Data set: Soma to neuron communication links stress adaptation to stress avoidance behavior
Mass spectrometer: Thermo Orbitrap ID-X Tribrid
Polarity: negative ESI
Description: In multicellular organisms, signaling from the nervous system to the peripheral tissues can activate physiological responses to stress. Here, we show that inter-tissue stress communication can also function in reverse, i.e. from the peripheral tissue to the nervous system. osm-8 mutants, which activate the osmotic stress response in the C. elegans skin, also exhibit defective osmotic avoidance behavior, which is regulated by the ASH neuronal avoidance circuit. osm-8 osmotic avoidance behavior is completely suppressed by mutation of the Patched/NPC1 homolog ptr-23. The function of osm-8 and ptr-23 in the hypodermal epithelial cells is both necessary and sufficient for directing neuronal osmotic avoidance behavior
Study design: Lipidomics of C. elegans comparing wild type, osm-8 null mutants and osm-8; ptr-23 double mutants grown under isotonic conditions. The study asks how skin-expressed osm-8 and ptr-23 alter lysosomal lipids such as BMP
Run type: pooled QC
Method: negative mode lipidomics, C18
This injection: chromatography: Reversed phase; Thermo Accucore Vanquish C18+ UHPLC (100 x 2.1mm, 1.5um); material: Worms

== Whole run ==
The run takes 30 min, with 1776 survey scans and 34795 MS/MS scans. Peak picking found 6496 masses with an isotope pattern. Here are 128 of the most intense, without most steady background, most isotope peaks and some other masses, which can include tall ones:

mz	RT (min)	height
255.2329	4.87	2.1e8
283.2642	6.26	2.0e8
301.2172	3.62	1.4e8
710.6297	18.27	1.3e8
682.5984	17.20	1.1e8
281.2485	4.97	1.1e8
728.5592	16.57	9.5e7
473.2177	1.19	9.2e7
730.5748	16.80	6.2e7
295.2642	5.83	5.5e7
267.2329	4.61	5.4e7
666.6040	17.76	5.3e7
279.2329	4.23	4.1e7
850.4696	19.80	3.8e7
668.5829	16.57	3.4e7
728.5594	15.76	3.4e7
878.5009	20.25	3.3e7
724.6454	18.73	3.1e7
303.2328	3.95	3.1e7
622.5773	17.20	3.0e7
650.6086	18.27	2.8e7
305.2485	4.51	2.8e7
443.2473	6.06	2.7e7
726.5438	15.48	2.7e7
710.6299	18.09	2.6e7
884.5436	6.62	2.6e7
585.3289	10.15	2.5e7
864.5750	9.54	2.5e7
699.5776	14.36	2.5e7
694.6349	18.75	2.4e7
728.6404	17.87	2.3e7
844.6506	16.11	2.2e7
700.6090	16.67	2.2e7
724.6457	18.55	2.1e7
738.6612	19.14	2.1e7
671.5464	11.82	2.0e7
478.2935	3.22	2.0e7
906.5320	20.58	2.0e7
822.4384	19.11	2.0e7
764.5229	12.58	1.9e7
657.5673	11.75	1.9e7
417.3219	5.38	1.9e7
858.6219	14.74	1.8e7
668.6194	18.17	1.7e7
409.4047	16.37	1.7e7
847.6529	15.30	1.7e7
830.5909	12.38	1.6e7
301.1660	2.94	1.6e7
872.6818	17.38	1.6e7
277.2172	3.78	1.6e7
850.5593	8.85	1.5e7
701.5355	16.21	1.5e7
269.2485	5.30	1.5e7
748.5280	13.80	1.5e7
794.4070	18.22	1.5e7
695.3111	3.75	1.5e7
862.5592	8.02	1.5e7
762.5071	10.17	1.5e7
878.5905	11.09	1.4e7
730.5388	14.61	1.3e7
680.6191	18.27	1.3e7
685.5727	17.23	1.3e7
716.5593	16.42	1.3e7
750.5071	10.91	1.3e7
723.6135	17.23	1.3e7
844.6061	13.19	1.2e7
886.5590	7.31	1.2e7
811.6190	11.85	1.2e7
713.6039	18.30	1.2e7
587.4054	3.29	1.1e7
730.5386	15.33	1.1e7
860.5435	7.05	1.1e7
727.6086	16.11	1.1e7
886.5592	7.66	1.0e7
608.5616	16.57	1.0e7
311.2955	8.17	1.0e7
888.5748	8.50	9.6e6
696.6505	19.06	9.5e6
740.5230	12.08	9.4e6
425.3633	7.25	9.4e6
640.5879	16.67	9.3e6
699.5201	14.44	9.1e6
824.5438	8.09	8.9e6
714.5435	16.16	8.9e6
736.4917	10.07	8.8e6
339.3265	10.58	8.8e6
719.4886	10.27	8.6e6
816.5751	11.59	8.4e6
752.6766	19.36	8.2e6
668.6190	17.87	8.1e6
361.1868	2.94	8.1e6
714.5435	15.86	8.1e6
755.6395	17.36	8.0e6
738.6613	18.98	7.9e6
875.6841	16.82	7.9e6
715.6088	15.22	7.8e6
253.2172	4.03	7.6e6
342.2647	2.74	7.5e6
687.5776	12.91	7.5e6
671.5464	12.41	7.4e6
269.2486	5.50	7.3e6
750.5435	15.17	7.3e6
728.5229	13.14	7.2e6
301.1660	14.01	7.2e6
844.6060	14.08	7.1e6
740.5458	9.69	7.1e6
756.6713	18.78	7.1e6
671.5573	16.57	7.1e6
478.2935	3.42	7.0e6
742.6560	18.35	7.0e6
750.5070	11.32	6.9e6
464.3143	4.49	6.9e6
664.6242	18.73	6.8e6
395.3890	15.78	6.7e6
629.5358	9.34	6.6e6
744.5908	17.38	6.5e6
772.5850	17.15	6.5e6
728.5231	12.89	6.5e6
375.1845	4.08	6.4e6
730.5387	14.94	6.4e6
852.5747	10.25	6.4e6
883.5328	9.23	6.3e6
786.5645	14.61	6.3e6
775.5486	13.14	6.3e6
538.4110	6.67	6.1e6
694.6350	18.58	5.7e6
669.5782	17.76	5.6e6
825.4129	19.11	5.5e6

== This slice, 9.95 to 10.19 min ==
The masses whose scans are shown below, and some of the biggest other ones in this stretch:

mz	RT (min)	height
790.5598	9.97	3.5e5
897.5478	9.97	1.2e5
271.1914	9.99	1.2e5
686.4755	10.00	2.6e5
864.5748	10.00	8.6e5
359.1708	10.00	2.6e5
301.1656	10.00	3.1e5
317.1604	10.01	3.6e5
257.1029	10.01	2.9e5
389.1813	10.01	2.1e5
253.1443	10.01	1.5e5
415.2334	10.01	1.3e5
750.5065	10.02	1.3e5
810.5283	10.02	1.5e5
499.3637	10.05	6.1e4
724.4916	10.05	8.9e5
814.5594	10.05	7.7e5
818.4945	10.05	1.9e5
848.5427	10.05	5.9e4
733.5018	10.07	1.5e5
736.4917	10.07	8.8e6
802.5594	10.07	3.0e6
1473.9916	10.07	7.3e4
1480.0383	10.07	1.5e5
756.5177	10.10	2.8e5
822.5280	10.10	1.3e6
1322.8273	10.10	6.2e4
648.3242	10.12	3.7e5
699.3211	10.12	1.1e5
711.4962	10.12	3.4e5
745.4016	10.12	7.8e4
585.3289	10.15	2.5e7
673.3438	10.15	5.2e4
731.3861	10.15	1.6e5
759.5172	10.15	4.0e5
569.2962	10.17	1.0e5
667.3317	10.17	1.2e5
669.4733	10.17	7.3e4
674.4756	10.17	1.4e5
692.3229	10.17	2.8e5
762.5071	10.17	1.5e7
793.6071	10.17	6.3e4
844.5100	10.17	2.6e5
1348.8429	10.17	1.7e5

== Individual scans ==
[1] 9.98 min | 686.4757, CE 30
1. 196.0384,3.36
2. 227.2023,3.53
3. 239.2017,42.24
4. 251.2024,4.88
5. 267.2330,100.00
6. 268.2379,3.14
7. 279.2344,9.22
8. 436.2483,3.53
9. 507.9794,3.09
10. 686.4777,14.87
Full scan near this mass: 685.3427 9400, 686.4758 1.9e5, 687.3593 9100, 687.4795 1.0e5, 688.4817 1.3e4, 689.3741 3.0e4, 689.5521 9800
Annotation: [M-H]- of PE 15:1_17:1, C37H70NO8P (rule-based lipid annotation).
Assigned peaks:
  m/z 239.2017 C15H27O2-
  m/z 251.2024 C16H27O2-
  m/z 267.2330 C17H31O2-
  m/z 686.4777 C37H69NO8P- precursor

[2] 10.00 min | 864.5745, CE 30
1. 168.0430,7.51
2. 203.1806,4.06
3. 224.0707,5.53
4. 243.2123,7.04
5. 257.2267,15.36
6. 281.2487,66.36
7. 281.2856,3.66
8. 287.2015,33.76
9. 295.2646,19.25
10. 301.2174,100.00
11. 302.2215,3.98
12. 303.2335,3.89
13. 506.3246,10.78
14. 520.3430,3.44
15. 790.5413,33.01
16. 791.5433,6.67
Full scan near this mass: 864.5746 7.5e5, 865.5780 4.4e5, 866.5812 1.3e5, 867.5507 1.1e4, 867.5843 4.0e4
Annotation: The fragments point to phosphatidylcholine: PC 18:1_20:5, C46H80NO8P, [M+CH3COO]-. Chain lengths come from the fragments; sn-positions and double-bond positions are open.
Assigned peaks:
  m/z 168.0430 C4H11NO4P-
  m/z 203.1806 C15H23-
  m/z 243.2123 C18H27-
  m/z 257.2267 C19H29-
  m/z 281.2487 C18H33O2-
  m/z 287.2015 C19H27O2-
  m/z 295.2646 C19H35O2-
  m/z 301.2174 C20H29O2-
  m/z 506.3246 C25H49NO7P-
  m/z 790.5413 C45H77NO8P- loss of C3H6O2

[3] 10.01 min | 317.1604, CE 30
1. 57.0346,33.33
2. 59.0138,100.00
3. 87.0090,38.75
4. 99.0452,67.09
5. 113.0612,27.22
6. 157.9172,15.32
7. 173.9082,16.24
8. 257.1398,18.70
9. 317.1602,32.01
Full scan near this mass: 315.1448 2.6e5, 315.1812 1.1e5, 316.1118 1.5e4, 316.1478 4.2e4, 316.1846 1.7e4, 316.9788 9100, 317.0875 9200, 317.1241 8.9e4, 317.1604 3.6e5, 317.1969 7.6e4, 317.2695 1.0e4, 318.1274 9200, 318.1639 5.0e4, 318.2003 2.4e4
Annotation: The ion is C15H25O7-.
Assigned peaks:
  m/z 57.0346 C3H5O-
  m/z 59.0138 C2H3O2-
  m/z 87.0090 C3H3O3-
  m/z 99.0452 C5H7O2-
  m/z 113.0612 C6H9O2-
  m/z 257.1398 C13H21O5- loss of C2H4O2
  m/z 317.1602 C15H25O7- precursor

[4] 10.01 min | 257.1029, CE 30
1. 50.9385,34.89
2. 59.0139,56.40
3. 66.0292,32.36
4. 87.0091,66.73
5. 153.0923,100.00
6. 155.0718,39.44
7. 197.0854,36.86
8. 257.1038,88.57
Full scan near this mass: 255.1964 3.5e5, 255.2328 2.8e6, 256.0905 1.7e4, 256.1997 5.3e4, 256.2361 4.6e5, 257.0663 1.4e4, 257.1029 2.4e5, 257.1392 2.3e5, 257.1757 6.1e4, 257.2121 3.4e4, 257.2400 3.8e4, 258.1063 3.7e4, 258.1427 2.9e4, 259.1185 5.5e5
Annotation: The ion is C12H17O6-.
Assigned peaks:
  m/z 59.0139 C2H3O2-
  m/z 87.0091 C3H3O3-
  m/z 153.0923 C9H13O2-
  m/z 155.0718 C8H11O3-
  m/z 257.1038 C12H17O6- precursor

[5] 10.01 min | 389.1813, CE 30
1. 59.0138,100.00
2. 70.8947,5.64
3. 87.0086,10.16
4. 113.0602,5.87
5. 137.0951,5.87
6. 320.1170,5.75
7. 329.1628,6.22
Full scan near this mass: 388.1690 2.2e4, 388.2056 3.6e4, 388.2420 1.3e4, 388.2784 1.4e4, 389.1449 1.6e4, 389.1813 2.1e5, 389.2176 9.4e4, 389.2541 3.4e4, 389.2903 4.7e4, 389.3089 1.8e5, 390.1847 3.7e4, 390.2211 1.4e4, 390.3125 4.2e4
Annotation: The ion is C18H29O9-.
Assigned peaks:
  m/z 59.0138 C2H3O2-
  m/z 87.0086 C3H3O3-
  m/z 113.0602 C6H9O2-

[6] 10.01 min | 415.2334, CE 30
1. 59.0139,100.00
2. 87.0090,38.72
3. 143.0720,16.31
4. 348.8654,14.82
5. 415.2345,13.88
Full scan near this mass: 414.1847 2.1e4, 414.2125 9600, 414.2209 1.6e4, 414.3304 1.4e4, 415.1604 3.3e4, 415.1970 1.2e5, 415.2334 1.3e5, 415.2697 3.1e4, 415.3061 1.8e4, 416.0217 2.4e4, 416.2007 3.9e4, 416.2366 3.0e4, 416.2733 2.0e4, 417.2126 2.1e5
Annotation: The ion is C21H35O8-.
Assigned peaks:
  m/z 59.0139 C2H3O2-
  m/z 87.0090 C3H3O3-
  m/z 143.0720 C7H11O3-
  m/z 415.2345 C21H35O8- precursor

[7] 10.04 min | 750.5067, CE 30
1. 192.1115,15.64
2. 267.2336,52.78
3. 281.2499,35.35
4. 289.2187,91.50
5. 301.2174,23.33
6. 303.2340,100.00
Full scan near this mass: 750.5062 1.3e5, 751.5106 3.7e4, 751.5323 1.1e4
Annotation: Ion C42H73NO8P-, likely [M-H]- of C42H74NO8P; structure open.
Assigned peaks:
  m/z 267.2336 C17H31O2-
  m/z 301.2174 C20H29O2-

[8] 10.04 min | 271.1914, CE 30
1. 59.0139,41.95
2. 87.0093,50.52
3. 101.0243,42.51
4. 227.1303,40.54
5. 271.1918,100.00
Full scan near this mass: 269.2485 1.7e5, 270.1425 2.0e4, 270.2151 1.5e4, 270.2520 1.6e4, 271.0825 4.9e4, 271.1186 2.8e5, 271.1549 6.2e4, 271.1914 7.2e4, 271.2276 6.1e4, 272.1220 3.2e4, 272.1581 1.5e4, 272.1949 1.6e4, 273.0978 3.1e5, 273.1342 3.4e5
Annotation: The ion is C15H27O4-.
Assigned peaks:
  m/z 59.0139 C2H3O2-
  m/z 87.0093 C3H3O3-
  m/z 101.0243 C4H5O3-
  m/z 271.1918 C15H27O4- precursor

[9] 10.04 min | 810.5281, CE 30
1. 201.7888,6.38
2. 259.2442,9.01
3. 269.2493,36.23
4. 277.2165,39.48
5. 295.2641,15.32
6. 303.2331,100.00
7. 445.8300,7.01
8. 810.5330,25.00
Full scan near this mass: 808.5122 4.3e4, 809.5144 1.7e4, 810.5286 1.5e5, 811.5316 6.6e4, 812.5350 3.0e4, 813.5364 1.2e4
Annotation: Tentative composition C44H77NO10P-.
Assigned peaks:
  m/z 269.2493 C17H33O2-
  m/z 277.2165 C18H29O2-
  m/z 295.2641 C19H35O2-
  m/z 303.2331 C20H31O2-
  m/z 810.5330 C44H77NO10P- precursor

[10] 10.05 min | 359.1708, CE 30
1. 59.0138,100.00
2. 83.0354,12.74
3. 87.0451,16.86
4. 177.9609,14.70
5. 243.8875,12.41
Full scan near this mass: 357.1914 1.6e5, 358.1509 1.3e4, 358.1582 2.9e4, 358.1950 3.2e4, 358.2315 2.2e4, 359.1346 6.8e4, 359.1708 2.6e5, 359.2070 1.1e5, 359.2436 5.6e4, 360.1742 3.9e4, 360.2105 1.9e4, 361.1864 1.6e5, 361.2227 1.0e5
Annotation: The ion is C17H27O8-.
Assigned peaks:
  m/z 59.0138 C2H3O2-
  m/z 87.0451 C4H7O2-

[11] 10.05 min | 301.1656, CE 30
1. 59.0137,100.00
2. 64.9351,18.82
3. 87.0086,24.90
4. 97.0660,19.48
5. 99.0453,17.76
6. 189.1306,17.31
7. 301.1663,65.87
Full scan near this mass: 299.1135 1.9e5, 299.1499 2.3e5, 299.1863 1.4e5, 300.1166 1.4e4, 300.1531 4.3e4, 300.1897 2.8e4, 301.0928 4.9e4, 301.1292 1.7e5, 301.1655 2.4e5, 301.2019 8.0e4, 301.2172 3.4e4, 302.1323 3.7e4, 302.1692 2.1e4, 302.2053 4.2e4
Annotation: The ion is C15H25O6-.
Assigned peaks:
  m/z 59.0137 C2H3O2-
  m/z 87.0086 C3H3O3-
  m/z 97.0660 C6H9O-
  m/z 99.0453 C5H7O2-
  m/z 301.1663 C15H25O6- precursor

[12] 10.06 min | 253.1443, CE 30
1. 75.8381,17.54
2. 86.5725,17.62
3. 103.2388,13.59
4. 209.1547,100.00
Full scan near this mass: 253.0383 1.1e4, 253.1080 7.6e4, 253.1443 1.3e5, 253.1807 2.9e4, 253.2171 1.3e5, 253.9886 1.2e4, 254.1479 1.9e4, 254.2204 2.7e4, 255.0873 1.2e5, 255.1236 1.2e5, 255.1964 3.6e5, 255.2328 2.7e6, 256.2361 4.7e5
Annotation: Ion C14H21O4-, likely [M-H]- of C14H22O4; structure open. This scan alone may not settle the call. The spectrum may be mixed.
Possible structures for C14H22O4 [M-H]- (probability):
  C=C1C(=O)OC(CCCCCCCC)C1C(=O)O, p=0.23
  4-methyl-2-octyl-5-oxo-2H-furan-3-carboxylic acid, CCCCCCCCC1OC(=O)C(C)=C1C(=O)O, p=0.03
  none of these, p=0.74
Assigned peaks:
  m/z 209.1547 C13H21O2- loss of CO2

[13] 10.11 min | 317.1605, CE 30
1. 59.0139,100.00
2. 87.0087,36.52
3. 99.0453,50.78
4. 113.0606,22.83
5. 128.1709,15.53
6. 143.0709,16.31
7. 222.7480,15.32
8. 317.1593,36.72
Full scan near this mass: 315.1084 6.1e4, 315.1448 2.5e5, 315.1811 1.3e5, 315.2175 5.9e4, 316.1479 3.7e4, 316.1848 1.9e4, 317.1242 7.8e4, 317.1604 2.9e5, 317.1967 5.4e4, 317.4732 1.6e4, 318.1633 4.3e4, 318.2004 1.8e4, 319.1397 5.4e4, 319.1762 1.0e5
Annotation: The ion is C15H25O7-.
Assigned peaks:
  m/z 59.0139 C2H3O2-
  m/z 87.0087 C3H3O3-
  m/z 99.0453 C5H7O2-
  m/z 113.0606 C6H9O2-
  m/z 143.0709 C7H11O3-
  m/z 317.1593 C15H25O7- precursor

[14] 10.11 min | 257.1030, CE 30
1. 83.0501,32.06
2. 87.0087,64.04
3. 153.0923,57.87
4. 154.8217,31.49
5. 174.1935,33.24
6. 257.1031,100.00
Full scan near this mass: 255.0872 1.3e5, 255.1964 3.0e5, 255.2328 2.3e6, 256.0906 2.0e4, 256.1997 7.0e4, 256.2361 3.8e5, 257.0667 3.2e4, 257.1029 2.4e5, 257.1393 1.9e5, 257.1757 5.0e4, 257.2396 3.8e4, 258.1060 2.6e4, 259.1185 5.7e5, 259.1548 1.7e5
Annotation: The ion is C12H17O6-.
Assigned peaks:
  m/z 83.0501 C5H7O-
  m/z 87.0087 C3H3O3-
  m/z 153.0923 C9H13O2-
  m/z 257.1031 C12H17O6- precursor

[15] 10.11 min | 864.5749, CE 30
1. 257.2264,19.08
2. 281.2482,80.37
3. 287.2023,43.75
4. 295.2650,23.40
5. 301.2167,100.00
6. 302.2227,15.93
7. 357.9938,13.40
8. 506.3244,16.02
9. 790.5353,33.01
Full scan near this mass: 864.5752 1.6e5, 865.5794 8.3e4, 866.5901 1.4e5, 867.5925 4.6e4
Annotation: PC 18:1_20:5, C46H80NO8P, [M+CH3COO]-; phosphatidylcholine by its class-specific fragments.
Assigned peaks:
  m/z 281.2482 C18H33O2-
  m/z 287.2023 C19H27O2-
  m/z 295.2650 C19H35O2-
  m/z 301.2167 C20H29O2-
  m/z 506.3244 C25H49NO7P-

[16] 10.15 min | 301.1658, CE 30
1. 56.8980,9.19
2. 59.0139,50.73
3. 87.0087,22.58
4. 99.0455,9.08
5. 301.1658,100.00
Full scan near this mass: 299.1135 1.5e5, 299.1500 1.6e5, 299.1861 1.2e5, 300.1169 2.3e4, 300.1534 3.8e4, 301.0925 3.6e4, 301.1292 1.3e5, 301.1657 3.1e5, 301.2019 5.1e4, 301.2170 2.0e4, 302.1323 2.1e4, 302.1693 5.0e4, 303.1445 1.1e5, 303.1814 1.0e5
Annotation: The ion is C15H25O6-.
Assigned peaks:
  m/z 59.0139 C2H3O2-
  m/z 87.0087 C3H3O3-
  m/z 99.0455 C5H7O2-
  m/z 301.1658 C15H25O6- precursor

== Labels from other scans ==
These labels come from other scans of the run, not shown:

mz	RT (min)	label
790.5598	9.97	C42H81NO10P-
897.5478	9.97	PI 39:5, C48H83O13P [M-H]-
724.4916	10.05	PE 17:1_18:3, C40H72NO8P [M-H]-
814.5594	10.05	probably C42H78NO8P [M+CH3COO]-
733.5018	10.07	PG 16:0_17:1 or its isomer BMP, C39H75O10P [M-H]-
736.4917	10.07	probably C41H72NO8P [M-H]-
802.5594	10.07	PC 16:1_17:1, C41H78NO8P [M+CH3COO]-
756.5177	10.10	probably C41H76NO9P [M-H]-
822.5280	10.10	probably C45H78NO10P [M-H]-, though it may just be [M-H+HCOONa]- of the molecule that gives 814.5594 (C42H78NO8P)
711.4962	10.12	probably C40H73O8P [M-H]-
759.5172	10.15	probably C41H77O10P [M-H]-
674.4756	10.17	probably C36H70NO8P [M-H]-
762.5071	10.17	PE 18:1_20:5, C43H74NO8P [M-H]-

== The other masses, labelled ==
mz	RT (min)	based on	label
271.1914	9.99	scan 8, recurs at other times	C15H27O4- (perhaps background, or a peak's tail)
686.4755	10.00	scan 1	PE 15:1_17:1, C37H70NO8P [M-H]-
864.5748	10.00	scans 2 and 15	PC 18:1_20:5, C46H80NO8P [M+CH3COO]-
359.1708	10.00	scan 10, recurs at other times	C17H27O8- (perhaps background, or a peak's tail)
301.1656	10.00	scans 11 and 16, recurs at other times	C15H25O6- (perhaps background, or a peak's tail)
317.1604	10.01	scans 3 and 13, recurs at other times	C15H25O7- (perhaps background, or a peak's tail)
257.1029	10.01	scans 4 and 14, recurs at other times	C12H17O6- (perhaps background, or a peak's tail)
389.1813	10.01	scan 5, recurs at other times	C18H29O9- (perhaps background, or a peak's tail)
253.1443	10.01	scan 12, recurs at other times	probably C14H22O4 [M-H]- (the spectrum may be mixed) (perhaps background, or a peak's tail)
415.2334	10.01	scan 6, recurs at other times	C21H35O8- (perhaps background, or a peak's tail)
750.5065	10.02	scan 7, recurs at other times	probably C42H74NO8P [M-H]- (perhaps background, or a peak's tail)
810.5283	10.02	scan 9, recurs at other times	tentatively C44H77NO10P- (perhaps background, or a peak's tail)
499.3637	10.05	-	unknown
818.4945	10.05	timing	probably [M-H+CH3COONa]- of the molecule that gives 736.4917 (C41H72NO8P)
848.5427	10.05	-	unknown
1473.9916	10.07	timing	probably [2M-H]- of the molecule that gives 736.4917 (C41H72NO8P)
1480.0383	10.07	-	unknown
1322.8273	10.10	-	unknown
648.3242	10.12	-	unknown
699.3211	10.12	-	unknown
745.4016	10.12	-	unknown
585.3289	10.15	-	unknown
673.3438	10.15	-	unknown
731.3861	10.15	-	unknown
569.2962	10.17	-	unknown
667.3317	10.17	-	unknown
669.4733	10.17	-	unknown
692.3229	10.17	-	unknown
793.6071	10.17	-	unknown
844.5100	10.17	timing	probably [M-H+CH3COONa]- of the molecule that gives 762.5071 (PE 18:1_20:5)
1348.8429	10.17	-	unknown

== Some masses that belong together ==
- At 10.07 min, 3 masses probably come from one molecule, C41H72NO8P: 736.4917 [M-H]-, 818.4945 [M-H+CH3COONa]- and 1473.9916 [2M-H]-.
- At 10.17 min, 2 masses probably come from one molecule, PE 18:1_20:5 (C43H74NO8P): 762.5071 [M-H]- and 844.5100 [M-H+CH3COONa]-.